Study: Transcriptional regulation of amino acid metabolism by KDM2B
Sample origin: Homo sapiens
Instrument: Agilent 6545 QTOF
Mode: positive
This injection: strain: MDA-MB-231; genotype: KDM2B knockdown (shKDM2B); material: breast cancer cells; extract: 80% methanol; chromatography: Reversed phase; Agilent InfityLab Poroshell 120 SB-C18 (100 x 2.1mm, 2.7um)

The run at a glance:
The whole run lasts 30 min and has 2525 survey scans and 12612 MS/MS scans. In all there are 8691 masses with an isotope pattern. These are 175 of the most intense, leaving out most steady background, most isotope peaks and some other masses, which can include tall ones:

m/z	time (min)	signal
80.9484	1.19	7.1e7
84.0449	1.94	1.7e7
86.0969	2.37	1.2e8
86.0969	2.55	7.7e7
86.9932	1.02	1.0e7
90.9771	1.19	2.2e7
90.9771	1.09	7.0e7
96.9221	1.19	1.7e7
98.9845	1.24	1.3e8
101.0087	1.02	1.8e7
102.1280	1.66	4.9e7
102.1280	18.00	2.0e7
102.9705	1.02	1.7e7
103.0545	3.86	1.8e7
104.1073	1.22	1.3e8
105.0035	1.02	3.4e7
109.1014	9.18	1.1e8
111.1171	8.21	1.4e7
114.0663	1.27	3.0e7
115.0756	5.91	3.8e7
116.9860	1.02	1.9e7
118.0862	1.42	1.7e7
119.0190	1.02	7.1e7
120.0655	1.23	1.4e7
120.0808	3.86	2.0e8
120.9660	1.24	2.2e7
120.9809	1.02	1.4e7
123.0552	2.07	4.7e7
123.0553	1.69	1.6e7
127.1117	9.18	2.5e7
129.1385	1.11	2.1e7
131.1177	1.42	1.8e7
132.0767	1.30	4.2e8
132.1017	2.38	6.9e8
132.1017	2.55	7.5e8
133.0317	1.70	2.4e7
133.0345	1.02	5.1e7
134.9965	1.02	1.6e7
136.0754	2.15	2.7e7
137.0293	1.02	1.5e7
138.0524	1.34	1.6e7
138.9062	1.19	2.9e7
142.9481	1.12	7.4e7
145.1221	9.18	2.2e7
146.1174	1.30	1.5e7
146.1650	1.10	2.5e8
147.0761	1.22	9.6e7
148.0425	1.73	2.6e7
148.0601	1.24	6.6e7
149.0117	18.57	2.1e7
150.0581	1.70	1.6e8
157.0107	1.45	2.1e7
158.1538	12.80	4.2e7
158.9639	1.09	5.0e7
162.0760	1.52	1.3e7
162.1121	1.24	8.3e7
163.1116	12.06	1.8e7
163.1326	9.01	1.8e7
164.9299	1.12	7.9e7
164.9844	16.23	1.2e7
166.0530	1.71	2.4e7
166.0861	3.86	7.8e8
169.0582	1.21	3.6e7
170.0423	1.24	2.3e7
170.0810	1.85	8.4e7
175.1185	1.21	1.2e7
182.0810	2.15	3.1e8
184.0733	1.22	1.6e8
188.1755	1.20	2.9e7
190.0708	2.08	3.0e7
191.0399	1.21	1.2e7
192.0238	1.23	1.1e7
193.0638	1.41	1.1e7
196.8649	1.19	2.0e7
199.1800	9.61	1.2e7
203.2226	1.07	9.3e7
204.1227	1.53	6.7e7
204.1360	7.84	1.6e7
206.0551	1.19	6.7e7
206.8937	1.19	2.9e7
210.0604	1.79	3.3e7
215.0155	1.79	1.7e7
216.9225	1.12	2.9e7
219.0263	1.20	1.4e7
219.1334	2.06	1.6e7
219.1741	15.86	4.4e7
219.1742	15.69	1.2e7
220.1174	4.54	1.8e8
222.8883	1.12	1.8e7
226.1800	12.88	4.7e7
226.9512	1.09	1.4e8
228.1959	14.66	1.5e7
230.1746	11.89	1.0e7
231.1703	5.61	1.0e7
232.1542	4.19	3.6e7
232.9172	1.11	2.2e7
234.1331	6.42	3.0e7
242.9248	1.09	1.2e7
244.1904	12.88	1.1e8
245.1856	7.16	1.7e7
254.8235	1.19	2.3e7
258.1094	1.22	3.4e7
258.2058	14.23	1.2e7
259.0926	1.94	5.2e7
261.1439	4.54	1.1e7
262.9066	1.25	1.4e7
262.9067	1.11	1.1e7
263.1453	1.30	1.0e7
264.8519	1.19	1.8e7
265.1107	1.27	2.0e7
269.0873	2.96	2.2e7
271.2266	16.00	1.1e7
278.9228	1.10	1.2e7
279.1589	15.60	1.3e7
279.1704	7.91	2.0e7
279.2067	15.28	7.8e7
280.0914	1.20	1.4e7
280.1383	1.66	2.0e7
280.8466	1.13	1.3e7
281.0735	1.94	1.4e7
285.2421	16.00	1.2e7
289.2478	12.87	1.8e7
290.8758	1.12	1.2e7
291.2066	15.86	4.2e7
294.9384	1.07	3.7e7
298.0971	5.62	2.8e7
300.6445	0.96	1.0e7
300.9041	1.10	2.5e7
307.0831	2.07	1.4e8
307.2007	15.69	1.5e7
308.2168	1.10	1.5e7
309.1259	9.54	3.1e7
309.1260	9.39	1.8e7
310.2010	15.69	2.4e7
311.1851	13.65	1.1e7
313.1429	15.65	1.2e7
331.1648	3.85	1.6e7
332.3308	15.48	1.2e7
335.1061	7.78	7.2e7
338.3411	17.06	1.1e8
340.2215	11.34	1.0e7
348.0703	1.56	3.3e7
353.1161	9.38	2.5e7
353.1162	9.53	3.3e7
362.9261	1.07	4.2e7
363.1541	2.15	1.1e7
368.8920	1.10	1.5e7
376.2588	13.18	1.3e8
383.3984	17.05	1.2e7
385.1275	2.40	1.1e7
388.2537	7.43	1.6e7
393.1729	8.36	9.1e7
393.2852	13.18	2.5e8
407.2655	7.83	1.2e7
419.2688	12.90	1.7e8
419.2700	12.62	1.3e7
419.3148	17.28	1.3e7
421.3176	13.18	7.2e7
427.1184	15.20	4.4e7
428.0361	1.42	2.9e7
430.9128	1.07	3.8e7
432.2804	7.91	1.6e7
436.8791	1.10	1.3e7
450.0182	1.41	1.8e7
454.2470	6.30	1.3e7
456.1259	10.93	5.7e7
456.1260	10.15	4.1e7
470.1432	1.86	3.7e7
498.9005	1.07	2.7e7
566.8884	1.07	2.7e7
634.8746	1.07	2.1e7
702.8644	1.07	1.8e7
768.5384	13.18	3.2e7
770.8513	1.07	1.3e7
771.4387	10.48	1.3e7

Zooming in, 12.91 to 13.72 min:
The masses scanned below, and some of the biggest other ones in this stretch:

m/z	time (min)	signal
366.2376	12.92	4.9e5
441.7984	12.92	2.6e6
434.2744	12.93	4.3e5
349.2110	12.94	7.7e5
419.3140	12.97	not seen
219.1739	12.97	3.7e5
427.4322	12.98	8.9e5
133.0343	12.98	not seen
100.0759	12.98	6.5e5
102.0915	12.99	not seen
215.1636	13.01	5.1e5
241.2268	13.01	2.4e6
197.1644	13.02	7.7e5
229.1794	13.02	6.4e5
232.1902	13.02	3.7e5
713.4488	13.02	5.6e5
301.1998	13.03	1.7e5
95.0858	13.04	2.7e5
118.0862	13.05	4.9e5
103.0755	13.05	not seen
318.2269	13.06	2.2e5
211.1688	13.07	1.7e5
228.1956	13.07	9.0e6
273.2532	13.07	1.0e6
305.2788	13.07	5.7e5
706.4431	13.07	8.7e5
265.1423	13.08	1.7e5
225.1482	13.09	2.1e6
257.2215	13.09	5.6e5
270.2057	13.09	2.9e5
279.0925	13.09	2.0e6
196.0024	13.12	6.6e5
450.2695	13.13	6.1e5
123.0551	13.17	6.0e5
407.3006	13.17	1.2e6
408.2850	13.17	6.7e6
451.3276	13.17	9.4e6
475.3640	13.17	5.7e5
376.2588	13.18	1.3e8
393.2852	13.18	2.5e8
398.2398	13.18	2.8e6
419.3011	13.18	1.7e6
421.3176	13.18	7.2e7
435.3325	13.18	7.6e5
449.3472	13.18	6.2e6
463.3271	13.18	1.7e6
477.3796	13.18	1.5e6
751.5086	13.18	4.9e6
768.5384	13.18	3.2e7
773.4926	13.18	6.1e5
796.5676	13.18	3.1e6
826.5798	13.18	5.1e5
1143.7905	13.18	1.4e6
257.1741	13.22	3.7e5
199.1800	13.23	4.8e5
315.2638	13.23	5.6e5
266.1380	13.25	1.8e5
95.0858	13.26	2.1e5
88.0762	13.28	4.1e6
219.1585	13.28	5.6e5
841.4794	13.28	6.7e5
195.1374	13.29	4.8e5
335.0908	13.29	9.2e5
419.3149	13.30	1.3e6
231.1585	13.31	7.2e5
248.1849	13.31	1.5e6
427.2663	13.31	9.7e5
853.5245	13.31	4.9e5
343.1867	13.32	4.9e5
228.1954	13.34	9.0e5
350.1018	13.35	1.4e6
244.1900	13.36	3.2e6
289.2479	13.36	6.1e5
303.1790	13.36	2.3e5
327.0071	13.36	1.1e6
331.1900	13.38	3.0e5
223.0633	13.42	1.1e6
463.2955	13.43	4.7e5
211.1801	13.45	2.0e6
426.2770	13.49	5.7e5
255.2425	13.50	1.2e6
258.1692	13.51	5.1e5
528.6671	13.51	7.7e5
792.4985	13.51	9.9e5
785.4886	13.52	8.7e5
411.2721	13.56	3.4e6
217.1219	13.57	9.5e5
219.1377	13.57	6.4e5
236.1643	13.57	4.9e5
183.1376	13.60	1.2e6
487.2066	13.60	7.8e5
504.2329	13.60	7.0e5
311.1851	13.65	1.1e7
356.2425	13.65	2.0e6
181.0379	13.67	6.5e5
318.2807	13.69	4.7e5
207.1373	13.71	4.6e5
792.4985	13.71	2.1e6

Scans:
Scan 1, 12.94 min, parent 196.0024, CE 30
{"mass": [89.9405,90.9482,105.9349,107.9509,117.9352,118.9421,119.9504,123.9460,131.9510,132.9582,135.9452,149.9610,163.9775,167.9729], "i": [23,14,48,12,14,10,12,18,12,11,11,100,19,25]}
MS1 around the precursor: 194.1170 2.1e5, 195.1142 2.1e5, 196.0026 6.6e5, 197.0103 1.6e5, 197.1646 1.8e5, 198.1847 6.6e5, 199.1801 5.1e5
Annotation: Likely inorganic or metal-containing ion.

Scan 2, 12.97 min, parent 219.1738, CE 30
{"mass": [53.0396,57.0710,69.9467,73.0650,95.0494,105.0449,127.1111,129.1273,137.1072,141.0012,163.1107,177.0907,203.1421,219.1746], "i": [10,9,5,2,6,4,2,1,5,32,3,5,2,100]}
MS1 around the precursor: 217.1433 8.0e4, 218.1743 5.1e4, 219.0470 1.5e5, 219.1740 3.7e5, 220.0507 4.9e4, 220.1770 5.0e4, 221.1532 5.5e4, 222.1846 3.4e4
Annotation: Tentative composition C15H23O+.

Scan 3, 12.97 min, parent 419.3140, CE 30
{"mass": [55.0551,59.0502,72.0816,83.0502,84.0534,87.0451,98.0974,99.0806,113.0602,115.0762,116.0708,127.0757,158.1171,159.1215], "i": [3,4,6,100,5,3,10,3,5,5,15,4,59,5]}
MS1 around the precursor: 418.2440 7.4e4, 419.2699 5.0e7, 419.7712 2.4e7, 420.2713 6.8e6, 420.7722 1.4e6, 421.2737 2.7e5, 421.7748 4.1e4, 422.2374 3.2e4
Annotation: Composition C26H43O4+; not identified further. A better scan would help confirm this.
Chance of each structure for C26H42O4 [M+H]+:
0.07 Diisononyl phthalate, CC(C)CCCCCCOC(=O)c1ccccc1C(=O)OCCCCCCC(C)C
0.03 Octyl decyl phthalate, CCCCCCCCCCOC(=O)c1ccccc1C(=O)OCCCCCCCC
0.03 Maxacalcitol, C=C1C(=CC=C2CCCC3(C)C2CCC3C(C)OCCC(C)(C)O)CC(O)CC1O
0.87 none of these
Annotated peaks:
83.0502 C5H7O+
113.0602 C6H9O2+
115.0762 C6H11O2+

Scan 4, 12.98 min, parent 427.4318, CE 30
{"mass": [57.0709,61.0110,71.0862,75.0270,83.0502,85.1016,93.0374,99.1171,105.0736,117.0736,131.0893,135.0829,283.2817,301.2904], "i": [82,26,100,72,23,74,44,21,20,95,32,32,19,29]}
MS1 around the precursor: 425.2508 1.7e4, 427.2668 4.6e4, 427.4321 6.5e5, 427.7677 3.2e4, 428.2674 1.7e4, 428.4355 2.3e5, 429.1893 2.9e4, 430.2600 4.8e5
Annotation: Small ions: 99.1171 C7H15+, 85.1016 C6H13+, 71.0862 C5H11+.

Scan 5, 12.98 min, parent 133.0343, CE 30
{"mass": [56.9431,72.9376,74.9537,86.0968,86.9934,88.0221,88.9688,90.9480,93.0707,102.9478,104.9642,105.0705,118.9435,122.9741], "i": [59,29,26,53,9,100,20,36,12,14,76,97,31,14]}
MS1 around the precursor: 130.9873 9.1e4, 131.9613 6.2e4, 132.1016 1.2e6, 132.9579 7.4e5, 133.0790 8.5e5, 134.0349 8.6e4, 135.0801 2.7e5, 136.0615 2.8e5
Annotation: Not annotated.

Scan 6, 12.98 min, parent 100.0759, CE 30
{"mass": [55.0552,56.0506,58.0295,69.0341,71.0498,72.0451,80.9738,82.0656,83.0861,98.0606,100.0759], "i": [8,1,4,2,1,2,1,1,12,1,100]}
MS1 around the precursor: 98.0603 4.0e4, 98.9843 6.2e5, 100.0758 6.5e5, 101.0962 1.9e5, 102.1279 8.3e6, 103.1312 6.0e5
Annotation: Tentative composition C5H10NO+.
Annotated peaks:
55.0552 C4H7+
56.0506 C3H6N+
58.0295 C2H4NO+
69.0341 C4H5O+
71.0498 C4H7O+
72.0451 C3H6NO+
82.0656 C5H8N+
100.0759 C5H10NO+ (precursor)

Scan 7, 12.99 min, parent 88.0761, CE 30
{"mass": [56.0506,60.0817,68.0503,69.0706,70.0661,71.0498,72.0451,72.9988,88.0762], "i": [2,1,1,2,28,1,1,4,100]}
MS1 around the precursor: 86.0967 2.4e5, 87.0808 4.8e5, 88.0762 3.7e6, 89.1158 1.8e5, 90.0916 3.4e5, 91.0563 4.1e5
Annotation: Composition C4H10NO+; not identified further.
Chance of each structure:
0.28 Diethanolamine, OCCNCCO as [M+H-H2O]+
0.05 1,2-dimethylaziridin-2-ol, CN1CC1(C)O as [M+H]+
0.04 2-(1-Aziridinyl)ethanol, OCCN1CC1 as [M+H]+
0.63 none of these
Annotated peaks:
56.0506 C3H6N+
60.0817 C3H10N+
70.0661 C4H8N+
88.0762 C4H10NO+ (precursor)

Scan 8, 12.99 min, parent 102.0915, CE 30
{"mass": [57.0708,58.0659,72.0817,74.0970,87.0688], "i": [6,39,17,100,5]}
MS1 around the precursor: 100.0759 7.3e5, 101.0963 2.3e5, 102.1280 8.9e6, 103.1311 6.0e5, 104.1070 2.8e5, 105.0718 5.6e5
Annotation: Composition C5H12NO+; not identified further.
Annotated peaks:
57.0708 C4H9+
58.0659 C3H8N+
72.0817 C4H10N+
74.0970 C4H12N+

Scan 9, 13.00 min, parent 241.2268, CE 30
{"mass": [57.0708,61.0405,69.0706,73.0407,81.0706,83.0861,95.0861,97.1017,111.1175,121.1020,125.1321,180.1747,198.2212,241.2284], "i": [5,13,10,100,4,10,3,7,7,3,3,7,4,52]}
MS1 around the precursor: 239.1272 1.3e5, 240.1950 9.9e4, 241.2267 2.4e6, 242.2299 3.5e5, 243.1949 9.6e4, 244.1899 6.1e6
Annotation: Likely formula C14H28N2O ([M+H]+, ion C14H29N2O+).
Chance of each structure for C14H28N2O [M+H]+:
0.08 4-undecylimidazolidin-2-one, CCCCCCCCCCCC1CNC(=O)N1
0.07 5,5-dipentyl-1,3-diazinan-2-one, CCCCCC1(CCCCC)CNC(=O)NC1
0.04 4,5,6-tri(propan-2-yl)-1,3-diazepan-2-one, CC(C)C1CNC(=O)NC(C(C)C)C1C(C)C
0.03 CCCCCC1(CCCCC)CCNC(=O)N1 (in silico)
0.78 none of these
Annotated peaks:
57.0708 C4H9+
69.0706 C5H9+
73.0407 C2H5N2O+
83.0861 C6H11+
97.1017 C7H13+
111.1175 C8H15+
180.1747 C12H22N+
241.2284 C14H29N2O+ (precursor)

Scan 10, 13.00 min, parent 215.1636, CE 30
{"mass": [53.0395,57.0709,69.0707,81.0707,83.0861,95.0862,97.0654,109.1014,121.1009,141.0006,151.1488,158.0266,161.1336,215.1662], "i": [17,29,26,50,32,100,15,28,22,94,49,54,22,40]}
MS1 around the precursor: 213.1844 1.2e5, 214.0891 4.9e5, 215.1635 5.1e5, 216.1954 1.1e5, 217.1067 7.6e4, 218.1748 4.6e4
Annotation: Likely formula C12H22O3 ([M+H]+, ion C12H23O3+).
Annotated peaks:
53.0395 C4H5+
57.0709 C4H9+
69.0707 C5H9+
81.0707 C6H9+
83.0861 C6H11+
95.0862 C7H11+
97.0654 C6H9O+
109.1014 C8H13+
121.1009 C9H13+
151.1488 C11H19+
161.1336 C12H17+
215.1662 C12H23O3+ (precursor)

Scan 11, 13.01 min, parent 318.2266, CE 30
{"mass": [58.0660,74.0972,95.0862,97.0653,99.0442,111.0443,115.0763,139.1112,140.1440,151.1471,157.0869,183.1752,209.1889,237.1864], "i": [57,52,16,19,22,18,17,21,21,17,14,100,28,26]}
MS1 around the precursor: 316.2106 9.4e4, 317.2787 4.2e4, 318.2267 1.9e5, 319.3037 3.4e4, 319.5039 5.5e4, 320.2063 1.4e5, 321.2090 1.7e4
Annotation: Tentative composition C16H32NO5+.
Annotated peaks:
95.0862 C7H11+
97.0653 C6H9O+
99.0442 C5H7O2+
111.0443 C6H7O2+
115.0763 C6H11O2+
157.0869 C8H13O3+
183.1752 C12H23O+
237.1864 C15H25O2+

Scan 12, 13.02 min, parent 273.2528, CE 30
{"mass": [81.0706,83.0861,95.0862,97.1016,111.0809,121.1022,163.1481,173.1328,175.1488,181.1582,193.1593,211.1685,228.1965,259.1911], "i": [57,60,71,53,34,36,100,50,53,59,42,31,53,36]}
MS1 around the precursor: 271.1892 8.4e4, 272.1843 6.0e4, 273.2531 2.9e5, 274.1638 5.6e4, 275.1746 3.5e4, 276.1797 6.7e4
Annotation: Losses from the precursor: C2H7N to 228.1965. Small ions: 97.1016 C7H13+, 83.0861 C6H11+.

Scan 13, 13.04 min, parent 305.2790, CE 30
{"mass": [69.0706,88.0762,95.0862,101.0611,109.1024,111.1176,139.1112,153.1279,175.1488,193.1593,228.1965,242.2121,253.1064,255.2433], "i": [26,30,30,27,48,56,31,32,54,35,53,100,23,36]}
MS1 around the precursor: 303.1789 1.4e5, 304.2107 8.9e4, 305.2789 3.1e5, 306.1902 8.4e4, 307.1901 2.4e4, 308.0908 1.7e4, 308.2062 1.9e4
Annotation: Formula candidates: C16H37N2O3+, score 0.51. Top candidate: [M+H]+ of C16H36N2O3. If C16H37N2O3+: fragment formulas: 255.2433 C15H31N2O+, 242.2121 C14H28NO2+, 228.1965 C13H26NO2+, 153.1279 C10H17O+, 111.1176 C8H15+, 109.1024 C8H13+, 95.0862 C7H11+, 88.0762 C4H10NO+, 69.0706 C5H9+.

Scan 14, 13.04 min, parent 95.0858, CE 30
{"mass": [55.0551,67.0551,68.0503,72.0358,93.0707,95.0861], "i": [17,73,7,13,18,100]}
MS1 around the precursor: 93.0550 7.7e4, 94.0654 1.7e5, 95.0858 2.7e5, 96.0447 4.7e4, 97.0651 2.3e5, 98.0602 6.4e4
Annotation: Composition C7H11+; not identified further.
Annotated peaks:
55.0551 C4H7+
67.0551 C5H7+
95.0861 C7H11+ (precursor)

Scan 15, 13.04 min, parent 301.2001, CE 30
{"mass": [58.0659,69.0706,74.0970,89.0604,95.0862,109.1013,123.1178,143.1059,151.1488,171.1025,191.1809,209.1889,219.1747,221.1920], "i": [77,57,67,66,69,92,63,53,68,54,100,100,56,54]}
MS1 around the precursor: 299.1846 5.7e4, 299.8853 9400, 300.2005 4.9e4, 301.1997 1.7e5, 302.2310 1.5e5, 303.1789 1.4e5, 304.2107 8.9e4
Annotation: Likely formula C16H28O5 ([M+H]+, ion C16H29O5+).
Annotated peaks:
69.0706 C5H9+
89.0604 C4H9O2+
95.0862 C7H11+
109.1013 C8H13+
123.1178 C9H15+
151.1488 C11H19+
171.1025 C9H15O3+
191.1809 C14H23+
219.1747 C15H23O+

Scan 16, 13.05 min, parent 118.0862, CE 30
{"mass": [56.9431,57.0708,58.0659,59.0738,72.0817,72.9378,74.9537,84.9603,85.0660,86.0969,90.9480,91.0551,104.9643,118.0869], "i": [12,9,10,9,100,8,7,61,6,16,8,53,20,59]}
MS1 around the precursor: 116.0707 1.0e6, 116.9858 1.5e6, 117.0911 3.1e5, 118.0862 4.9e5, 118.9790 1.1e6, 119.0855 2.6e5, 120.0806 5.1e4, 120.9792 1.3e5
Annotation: Composition C5H12NO2+; not identified further.

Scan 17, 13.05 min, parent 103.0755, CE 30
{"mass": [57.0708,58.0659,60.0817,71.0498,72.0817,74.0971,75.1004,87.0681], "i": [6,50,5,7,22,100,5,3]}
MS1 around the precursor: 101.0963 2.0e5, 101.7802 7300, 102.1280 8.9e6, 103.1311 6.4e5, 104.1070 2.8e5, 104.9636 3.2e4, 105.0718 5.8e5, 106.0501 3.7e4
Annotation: Tentative composition C5H11O2+.

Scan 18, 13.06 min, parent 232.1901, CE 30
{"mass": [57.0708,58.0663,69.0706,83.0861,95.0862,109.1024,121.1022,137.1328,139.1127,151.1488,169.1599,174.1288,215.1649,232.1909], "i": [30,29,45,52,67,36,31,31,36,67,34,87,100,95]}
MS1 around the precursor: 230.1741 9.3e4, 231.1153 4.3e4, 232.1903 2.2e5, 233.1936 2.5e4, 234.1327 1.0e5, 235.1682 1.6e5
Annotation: Composition C12H26NO3+; not identified further.
Annotated peaks:
57.0708 C4H9+
69.0706 C5H9+
83.0861 C6H11+
95.0862 C7H11+
109.1024 C8H13+
121.1022 C9H13+
137.1328 C10H17+
139.1127 C9H15O+
151.1488 C11H19+
169.1599 C11H21O+
215.1649 C12H23O3+
232.1909 C12H26NO3+ (precursor)

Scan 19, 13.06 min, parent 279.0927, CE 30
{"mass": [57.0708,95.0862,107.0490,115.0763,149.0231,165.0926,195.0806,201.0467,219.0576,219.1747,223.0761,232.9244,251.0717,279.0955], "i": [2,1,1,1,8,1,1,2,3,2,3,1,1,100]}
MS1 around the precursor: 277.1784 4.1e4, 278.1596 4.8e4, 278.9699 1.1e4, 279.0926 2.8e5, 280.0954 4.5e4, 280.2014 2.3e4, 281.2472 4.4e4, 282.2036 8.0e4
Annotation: Tentative composition C18H16OP+.

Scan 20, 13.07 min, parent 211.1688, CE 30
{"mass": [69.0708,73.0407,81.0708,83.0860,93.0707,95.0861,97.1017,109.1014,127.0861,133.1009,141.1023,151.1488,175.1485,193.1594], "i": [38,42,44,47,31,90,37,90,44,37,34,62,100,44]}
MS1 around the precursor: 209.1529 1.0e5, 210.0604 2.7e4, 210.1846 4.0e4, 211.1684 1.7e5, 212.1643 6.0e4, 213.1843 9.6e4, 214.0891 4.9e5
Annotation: Likely formula C13H22O2 ([M+H]+, ion C13H23O2+).
Annotated peaks:
69.0708 C5H9+
81.0708 C6H9+
83.0860 C6H11+
93.0707 C7H9+
95.0861 C7H11+
97.1017 C7H13+
109.1014 C8H13+
133.1009 C10H13+
151.1488 C11H19+
175.1485 C13H19+
193.1594 C13H21O+

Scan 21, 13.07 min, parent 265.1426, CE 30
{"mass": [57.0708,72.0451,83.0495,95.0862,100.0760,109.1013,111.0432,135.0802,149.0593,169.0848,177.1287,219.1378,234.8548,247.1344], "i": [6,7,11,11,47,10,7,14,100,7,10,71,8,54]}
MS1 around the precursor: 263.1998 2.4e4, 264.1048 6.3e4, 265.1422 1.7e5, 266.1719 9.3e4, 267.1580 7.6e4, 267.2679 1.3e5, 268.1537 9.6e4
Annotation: Likely formula C15H20O4 ([M+H]+, ion C15H21O4+).
Annotated peaks:
57.0708 C4H9+
83.0495 C5H7O+
95.0862 C7H11+
109.1013 C8H13+
135.0802 C9H11O+
149.0593 C9H9O2+
177.1287 C12H17O+
219.1378 C14H19O2+
247.1344 C15H19O3+

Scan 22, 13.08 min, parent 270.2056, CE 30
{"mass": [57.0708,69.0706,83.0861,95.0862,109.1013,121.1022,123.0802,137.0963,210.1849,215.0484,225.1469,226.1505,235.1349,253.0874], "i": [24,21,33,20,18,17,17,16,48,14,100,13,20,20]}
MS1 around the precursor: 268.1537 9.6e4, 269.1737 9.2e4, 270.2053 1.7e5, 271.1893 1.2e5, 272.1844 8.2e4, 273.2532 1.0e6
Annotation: Tentative composition C15H28NO3+. This ion alone may not settle the call.

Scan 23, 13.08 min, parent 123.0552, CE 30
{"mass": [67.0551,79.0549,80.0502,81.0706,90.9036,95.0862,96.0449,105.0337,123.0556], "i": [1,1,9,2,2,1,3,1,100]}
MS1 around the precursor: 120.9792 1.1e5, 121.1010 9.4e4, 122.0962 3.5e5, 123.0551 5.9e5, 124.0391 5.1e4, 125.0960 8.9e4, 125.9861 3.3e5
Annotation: Likely Nicotinamide, NC(=O)c1cccnc1 (C6H6N2O, [M+H]+). Class: Pyridines and derivatives.
Chance of each structure for C6H6N2O [M+H]+:
0.88 Nicotinamide, NC(=O)c1cccnc1
0.06 Isonicotinamide, NC(=O)c1ccncc1
0.06 none of these
Annotated peaks:
67.0551 C5H7+
80.0502 C5H6N+
96.0449 C5H6NO+
123.0556 C6H7N2O+ (precursor)

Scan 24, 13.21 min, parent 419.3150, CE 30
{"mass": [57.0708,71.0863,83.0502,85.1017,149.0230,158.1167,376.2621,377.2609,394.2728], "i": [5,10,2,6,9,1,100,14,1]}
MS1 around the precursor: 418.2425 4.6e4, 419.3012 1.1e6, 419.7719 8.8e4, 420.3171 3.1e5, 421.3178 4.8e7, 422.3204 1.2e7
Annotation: Likely formula C26H42O4 ([M+H]+, ion C26H43O4+). Class: Benzene and substituted derivatives.
Chance of each structure for C26H42O4 [M+H]+:
0.25 Diisononyl phthalate, CC(C)CCCCCCOC(=O)c1ccccc1C(=O)OCCCCCCC(C)C
0.11 Maxacalcitol, C=C1C(=CC=C2CCCC3(C)C2CCC3C(C)OCCC(C)(C)O)CC(O)CC1O
0.04 Bis(3,5,5-trimethylhexyl) phthalate, CC(CCOC(=O)c1ccccc1C(=O)OCCC(C)CC(C)(C)C)CC(C)(C)C
0.03 bis(2-ethylheptyl) benzene-1,2-dicarboxylate, CCCCCC(CC)COC(=O)c1ccccc1C(=O)OCC(CC)CCCCC
0.03 Dinonyl phthalate, CCCCCCCCCOC(=O)c1ccccc1C(=O)OCCCCCCCCC
0.54 none of these
Annotated peaks:
57.0708 C4H9+
71.0863 C5H11+
85.1017 C6H13+
149.0230 C8H5O3+
376.2621 C23H36O4+•

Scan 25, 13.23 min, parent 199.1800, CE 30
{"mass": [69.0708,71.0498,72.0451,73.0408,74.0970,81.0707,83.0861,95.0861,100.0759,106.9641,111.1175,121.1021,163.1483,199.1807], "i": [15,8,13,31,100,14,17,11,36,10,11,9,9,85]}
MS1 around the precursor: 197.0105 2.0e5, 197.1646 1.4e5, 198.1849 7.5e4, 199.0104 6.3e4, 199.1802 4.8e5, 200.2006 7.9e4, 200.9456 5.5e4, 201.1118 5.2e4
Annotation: Likely formula C11H22N2O ([M+H]+, ion C11H23N2O+).
Chance of each structure for C11H22N2O [M+H]+:
0.10 3-cyclohexyl-1,1-diethylurea, CCN(CC)C(=O)NC1CCCCC1
0.90 none of these
Annotated peaks:
69.0708 C5H9+
71.0498 C4H7O+
72.0451 C3H6NO+
73.0408 C2H5N2O+
74.0970 C4H12N+
81.0707 C6H9+
83.0861 C6H11+
95.0861 C7H11+
100.0759 C5H10NO+
111.1175 C8H15+
121.1021 C9H13+
199.1807 C11H23N2O+ (precursor)

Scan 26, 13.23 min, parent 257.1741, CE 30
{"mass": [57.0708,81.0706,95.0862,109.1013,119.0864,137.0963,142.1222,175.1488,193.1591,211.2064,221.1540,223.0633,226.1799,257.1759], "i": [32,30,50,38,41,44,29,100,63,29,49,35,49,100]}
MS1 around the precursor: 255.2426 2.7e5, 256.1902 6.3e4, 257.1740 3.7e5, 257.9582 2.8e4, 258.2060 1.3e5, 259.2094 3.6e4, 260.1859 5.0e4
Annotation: Composition C14H25O4+; not identified further.
Annotated peaks:
57.0708 C4H9+
81.0706 C6H9+
95.0862 C7H11+
109.1013 C8H13+
119.0864 C9H11+
137.0963 C9H13O+
175.1488 C13H19+
193.1591 C13H21O+
221.1540 C14H21O2+
257.1759 C14H25O4+ (precursor)

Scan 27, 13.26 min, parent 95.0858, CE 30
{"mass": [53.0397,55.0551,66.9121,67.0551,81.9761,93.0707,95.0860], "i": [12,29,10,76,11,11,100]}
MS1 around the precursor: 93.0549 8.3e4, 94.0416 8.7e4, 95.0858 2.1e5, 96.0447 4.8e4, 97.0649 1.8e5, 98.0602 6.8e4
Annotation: Composition C7H11+; not identified further.
Annotated peaks:
53.0397 C4H5+
55.0551 C4H7+
67.0551 C5H7+
95.0860 C7H11+ (precursor)

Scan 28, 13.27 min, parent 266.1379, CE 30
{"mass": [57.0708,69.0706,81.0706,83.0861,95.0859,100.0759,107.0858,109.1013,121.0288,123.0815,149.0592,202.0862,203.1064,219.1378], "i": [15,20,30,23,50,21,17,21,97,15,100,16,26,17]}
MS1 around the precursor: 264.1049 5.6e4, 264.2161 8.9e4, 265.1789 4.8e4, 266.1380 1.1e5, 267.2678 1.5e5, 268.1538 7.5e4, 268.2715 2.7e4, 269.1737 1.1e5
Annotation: Tentative composition C14H20NO4+.
Annotated peaks:
57.0708 C4H9+
69.0706 C5H9+
81.0706 C6H9+
83.0861 C6H11+
95.0859 C7H11+
100.0759 C5H10NO+
107.0858 C8H11+
109.1013 C8H13+
121.0288 C7H5O2+
123.0815 C8H11O+
202.0862 C12H12NO2+

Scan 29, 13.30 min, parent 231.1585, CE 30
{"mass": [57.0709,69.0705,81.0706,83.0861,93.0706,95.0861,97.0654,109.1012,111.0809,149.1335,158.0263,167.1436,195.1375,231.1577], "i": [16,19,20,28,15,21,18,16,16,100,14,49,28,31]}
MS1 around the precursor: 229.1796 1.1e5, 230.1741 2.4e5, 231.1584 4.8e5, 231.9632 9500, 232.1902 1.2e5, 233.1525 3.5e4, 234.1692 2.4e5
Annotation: Dodecanedioic acid, C12H22O4, [M+H]+, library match (level 2). SMILES O=C(O)CCCCCCCCCCC(=O)O Chain isomers are possible. Class: Lipids and lipid-like molecules > Fatty Acyls.
Annotated peaks:
57.0709 C4H9+
69.0705 C5H9+
81.0706 C6H9+
83.0861 C6H11+
93.0706 C7H9+
95.0861 C7H11+
97.0654 C6H9O+
109.1012 C8H13+
111.0809 C7H11O+
149.1335 C11H17+
167.1436 C11H19O+
231.1577 C12H23O4+ (precursor)

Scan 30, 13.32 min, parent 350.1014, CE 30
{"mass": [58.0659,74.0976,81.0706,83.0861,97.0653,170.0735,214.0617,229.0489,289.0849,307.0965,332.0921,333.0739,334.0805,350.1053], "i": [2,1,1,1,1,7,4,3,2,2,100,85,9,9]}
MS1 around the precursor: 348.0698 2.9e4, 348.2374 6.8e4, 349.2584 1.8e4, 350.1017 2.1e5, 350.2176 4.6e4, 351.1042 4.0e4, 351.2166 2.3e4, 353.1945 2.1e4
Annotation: Likely formula C20H15NO5 ([M+H]+, ion C20H16NO5+). Class: Benzene and substituted derivatives.
Chance of each structure for C20H15NO5 [M+H]+:
0.15 NC(=O)c1ccc(Oc2ccc(Oc3ccc(C(=O)O)cc3)cc2)cc1 (in silico)
0.85 none of these
Annotated peaks:
332.0921 C20H14NO4+
350.1053 C20H16NO5+ (precursor)

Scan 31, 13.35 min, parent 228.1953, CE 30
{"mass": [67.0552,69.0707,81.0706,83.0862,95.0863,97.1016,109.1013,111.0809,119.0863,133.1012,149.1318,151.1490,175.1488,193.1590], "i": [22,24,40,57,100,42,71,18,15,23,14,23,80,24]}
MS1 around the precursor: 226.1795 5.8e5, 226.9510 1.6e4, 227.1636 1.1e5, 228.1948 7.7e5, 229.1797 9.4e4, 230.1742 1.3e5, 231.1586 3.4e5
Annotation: Composition C13H26NO2+; not identified further. Class: Fatty Acyls.
Annotated peaks:
67.0552 C5H7+
69.0707 C5H9+
81.0706 C6H9+
83.0862 C6H11+
95.0863 C7H11+
97.1016 C7H13+
109.1013 C8H13+
111.0809 C7H11O+
119.0863 C9H11+
133.1012 C10H13+
151.1490 C11H19+
175.1488 C13H19+
193.1590 C13H21O+

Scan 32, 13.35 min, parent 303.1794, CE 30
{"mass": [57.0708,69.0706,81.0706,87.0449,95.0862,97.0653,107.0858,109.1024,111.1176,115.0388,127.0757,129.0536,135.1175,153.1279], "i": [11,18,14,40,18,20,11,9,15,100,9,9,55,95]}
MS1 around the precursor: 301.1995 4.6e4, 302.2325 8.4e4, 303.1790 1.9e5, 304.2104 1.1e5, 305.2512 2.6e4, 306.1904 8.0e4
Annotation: Likely formula C15H26O6 ([M+H]+, ion C15H27O6+).
Annotated peaks:
57.0708 C4H9+
69.0706 C5H9+
81.0706 C6H9+
87.0449 C4H7O2+
95.0862 C7H11+
97.0653 C6H9O+
107.0858 C8H11+
109.1024 C8H13+
111.1176 C8H15+
115.0388 C5H7O3+
127.0757 C7H11O2+
135.1175 C10H15+
153.1279 C10H17O+

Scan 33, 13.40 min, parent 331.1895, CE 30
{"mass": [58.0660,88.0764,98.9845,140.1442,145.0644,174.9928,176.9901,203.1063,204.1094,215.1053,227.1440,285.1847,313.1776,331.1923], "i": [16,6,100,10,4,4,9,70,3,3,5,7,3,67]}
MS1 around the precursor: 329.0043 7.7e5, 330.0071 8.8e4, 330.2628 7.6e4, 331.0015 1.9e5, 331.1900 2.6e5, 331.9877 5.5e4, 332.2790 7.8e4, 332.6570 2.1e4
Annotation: Composition C20H27O4+; not identified further.

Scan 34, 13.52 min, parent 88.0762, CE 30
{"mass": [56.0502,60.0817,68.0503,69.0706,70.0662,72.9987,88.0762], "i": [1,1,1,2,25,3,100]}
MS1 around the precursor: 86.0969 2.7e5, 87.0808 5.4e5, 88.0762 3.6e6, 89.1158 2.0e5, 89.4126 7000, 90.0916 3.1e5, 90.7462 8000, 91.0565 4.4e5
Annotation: Composition C4H10NO+; not identified further.
Chance of each structure:
0.28 Diethanolamine, OCCNCCO as [M+H-H2O]+
0.05 1,2-dimethylaziridin-2-ol, CN1CC1(C)O as [M+H]+
0.04 2-(1-Aziridinyl)ethanol, OCCN1CC1 as [M+H]+
0.63 none of these
Annotated peaks:
56.0502 C3H6N+
60.0817 C3H10N+
70.0662 C4H8N+
88.0762 C4H10NO+ (precursor)

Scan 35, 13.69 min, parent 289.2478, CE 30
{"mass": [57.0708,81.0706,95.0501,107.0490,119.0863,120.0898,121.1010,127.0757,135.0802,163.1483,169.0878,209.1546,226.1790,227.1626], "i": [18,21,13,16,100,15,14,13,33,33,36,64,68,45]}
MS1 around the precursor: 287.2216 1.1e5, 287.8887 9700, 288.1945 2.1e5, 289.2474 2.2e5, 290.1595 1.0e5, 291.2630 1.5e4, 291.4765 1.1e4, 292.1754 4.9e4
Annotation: Small ions: 81.0706 C6H9+.

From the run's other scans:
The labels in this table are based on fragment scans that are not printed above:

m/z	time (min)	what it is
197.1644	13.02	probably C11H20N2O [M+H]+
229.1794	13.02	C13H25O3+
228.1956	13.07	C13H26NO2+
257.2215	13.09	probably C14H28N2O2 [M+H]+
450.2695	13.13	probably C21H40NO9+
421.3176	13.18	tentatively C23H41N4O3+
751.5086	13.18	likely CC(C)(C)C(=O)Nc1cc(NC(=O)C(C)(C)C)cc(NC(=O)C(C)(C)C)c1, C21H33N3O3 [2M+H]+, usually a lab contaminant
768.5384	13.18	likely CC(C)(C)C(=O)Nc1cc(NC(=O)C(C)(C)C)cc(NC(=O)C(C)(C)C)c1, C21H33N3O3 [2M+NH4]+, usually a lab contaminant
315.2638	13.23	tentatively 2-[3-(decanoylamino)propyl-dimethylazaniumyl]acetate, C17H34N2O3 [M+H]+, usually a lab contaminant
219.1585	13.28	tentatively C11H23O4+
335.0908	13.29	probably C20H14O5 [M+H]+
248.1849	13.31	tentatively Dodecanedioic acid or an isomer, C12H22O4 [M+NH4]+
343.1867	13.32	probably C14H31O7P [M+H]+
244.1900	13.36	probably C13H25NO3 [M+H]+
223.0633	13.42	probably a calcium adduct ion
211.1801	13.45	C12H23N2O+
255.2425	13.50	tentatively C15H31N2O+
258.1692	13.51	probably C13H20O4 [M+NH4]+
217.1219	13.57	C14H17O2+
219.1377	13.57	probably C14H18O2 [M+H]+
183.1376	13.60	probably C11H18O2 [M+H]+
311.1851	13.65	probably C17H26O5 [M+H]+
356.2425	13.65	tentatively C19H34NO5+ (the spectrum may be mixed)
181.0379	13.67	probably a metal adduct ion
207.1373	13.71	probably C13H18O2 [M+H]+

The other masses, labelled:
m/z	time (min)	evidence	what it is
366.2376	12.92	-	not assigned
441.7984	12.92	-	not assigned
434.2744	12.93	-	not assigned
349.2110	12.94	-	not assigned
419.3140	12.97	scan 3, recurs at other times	probably C26H43O4+ (not in the survey scan, so doubtful) (perhaps background, or a peak's tail)
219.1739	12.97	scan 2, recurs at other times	tentatively C15H23O+ (perhaps background, or a peak's tail)
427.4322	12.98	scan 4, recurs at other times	not assigned (perhaps background, or a peak's tail)
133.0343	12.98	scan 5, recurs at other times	not assigned (perhaps background, or a peak's tail)
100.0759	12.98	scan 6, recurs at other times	tentatively C5H10NO+ (perhaps background, or a peak's tail)
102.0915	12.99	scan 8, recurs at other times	C5H12NO+ (not in the survey scan, so doubtful) (perhaps background, or a peak's tail)
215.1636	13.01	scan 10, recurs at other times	probably C12H22O3 [M+H]+ (perhaps background, or a peak's tail)
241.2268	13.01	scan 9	probably C14H28N2O [M+H]+
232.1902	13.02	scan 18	C12H26NO3+
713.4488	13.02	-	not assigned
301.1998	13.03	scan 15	probably C16H28O5 [M+H]+
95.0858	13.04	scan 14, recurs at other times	C7H11+ (perhaps background, or a peak's tail)
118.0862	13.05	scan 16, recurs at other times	probably C5H12NO2+ (perhaps background, or a peak's tail)
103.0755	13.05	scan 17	tentatively C5H11O2+ (not in the survey scan, so doubtful)
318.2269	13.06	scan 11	tentatively C16H32NO5+
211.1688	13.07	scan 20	probably C13H22O2 [M+H]+
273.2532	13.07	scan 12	not assigned
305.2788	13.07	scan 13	not assigned
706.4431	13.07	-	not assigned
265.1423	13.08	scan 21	probably C15H20O4 [M+H]+
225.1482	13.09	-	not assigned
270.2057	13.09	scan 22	tentatively C15H28NO3+
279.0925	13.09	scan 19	tentatively C18H16OP+
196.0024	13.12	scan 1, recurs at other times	probably an inorganic or metal-containing ion (perhaps background, or a peak's tail)
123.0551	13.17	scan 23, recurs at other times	likely Nicotinamide, C6H6N2O [M+H]+ (perhaps background, or a peak's tail)
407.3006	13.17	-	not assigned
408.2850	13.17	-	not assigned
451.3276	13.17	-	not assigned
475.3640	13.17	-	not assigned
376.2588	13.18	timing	probably [M+H]+ of the molecule that gives 768.5384 (C21H33N3O3), usually a lab contaminant
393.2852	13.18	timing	probably [M+NH4]+ of the molecule that gives 768.5384 (C21H33N3O3), usually a lab contaminant
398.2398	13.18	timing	probably [M+Na]+ of the molecule that gives 751.5086 (C21H33N3O3), usually a lab contaminant
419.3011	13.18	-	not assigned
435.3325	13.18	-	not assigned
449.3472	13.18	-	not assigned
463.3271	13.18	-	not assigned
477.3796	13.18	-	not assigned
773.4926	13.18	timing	probably [2M+Na]+ of the molecule that gives 768.5384 (C21H33N3O3), usually a lab contaminant
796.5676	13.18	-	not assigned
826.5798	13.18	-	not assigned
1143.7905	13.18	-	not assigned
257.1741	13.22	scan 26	C14H25O4+
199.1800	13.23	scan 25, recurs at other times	probably C11H22N2O [M+H]+ (perhaps background, or a peak's tail)
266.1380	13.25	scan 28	tentatively C14H20NO4+
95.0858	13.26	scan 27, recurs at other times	C7H11+ (perhaps background, or a peak's tail)
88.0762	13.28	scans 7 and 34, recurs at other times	C4H10NO+ (perhaps background, or a peak's tail)
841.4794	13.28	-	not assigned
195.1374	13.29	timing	probably [M+H-2H2O]+ of the molecule that gives 248.1849 (tentatively Dodecanedioic acid or an isomer)
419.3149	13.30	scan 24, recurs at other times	probably C26H42O4 [M+H]+ (perhaps background, or a peak's tail)
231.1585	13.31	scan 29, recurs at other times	putatively Dodecanedioic acid or an isomer, C12H22O4 [M+H]+ (perhaps background, or a peak's tail)
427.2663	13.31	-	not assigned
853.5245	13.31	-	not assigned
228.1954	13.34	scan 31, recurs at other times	C13H26NO2+ (perhaps background, or a peak's tail)
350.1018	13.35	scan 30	probably C20H15NO5 [M+H]+
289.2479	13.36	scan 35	not assigned
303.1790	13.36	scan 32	probably C15H26O6 [M+H]+
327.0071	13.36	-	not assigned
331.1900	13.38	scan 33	probably C20H27O4+
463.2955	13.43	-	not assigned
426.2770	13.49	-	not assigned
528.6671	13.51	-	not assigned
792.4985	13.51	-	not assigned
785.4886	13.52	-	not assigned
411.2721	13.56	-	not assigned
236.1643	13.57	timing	probably [M+NH4]+ of the molecule that gives 219.1377 (C14H18O2)
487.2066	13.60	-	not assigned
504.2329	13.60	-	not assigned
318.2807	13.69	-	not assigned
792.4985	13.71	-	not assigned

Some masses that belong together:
- At 13.18 min, 4 masses probably come from one molecule, likely CC(C)(C)C(=O)Nc1cc(NC(=O)C(C)(C)C)cc(NC(=O)C(C)(C)C)c1 (C21H33N3O3), usually a lab contaminant: 768.5384 [2M+NH4]+, 376.2588 [M+H]+, 393.2852 [M+NH4]+ and 773.4926 [2M+Na]+.
- At 13.18 min, 2 masses probably come from one molecule, likely CC(C)(C)C(=O)Nc1cc(NC(=O)C(C)(C)C)cc(NC(=O)C(C)(C)C)c1 (C21H33N3O3), usually a lab contaminant: 751.5086 [2M+H]+ and 398.2398 [M+Na]+.
- At 13.31 min, 2 masses probably come from one molecule, tentatively Dodecanedioic acid or an isomer (C12H22O4): 248.1849 [M+NH4]+ and 195.1374 [M+H-2H2O]+.
- At 13.57 min, 2 masses probably come from one molecule, C14H18O2: 219.1377 [M+H]+ and 236.1643 [M+NH4]+.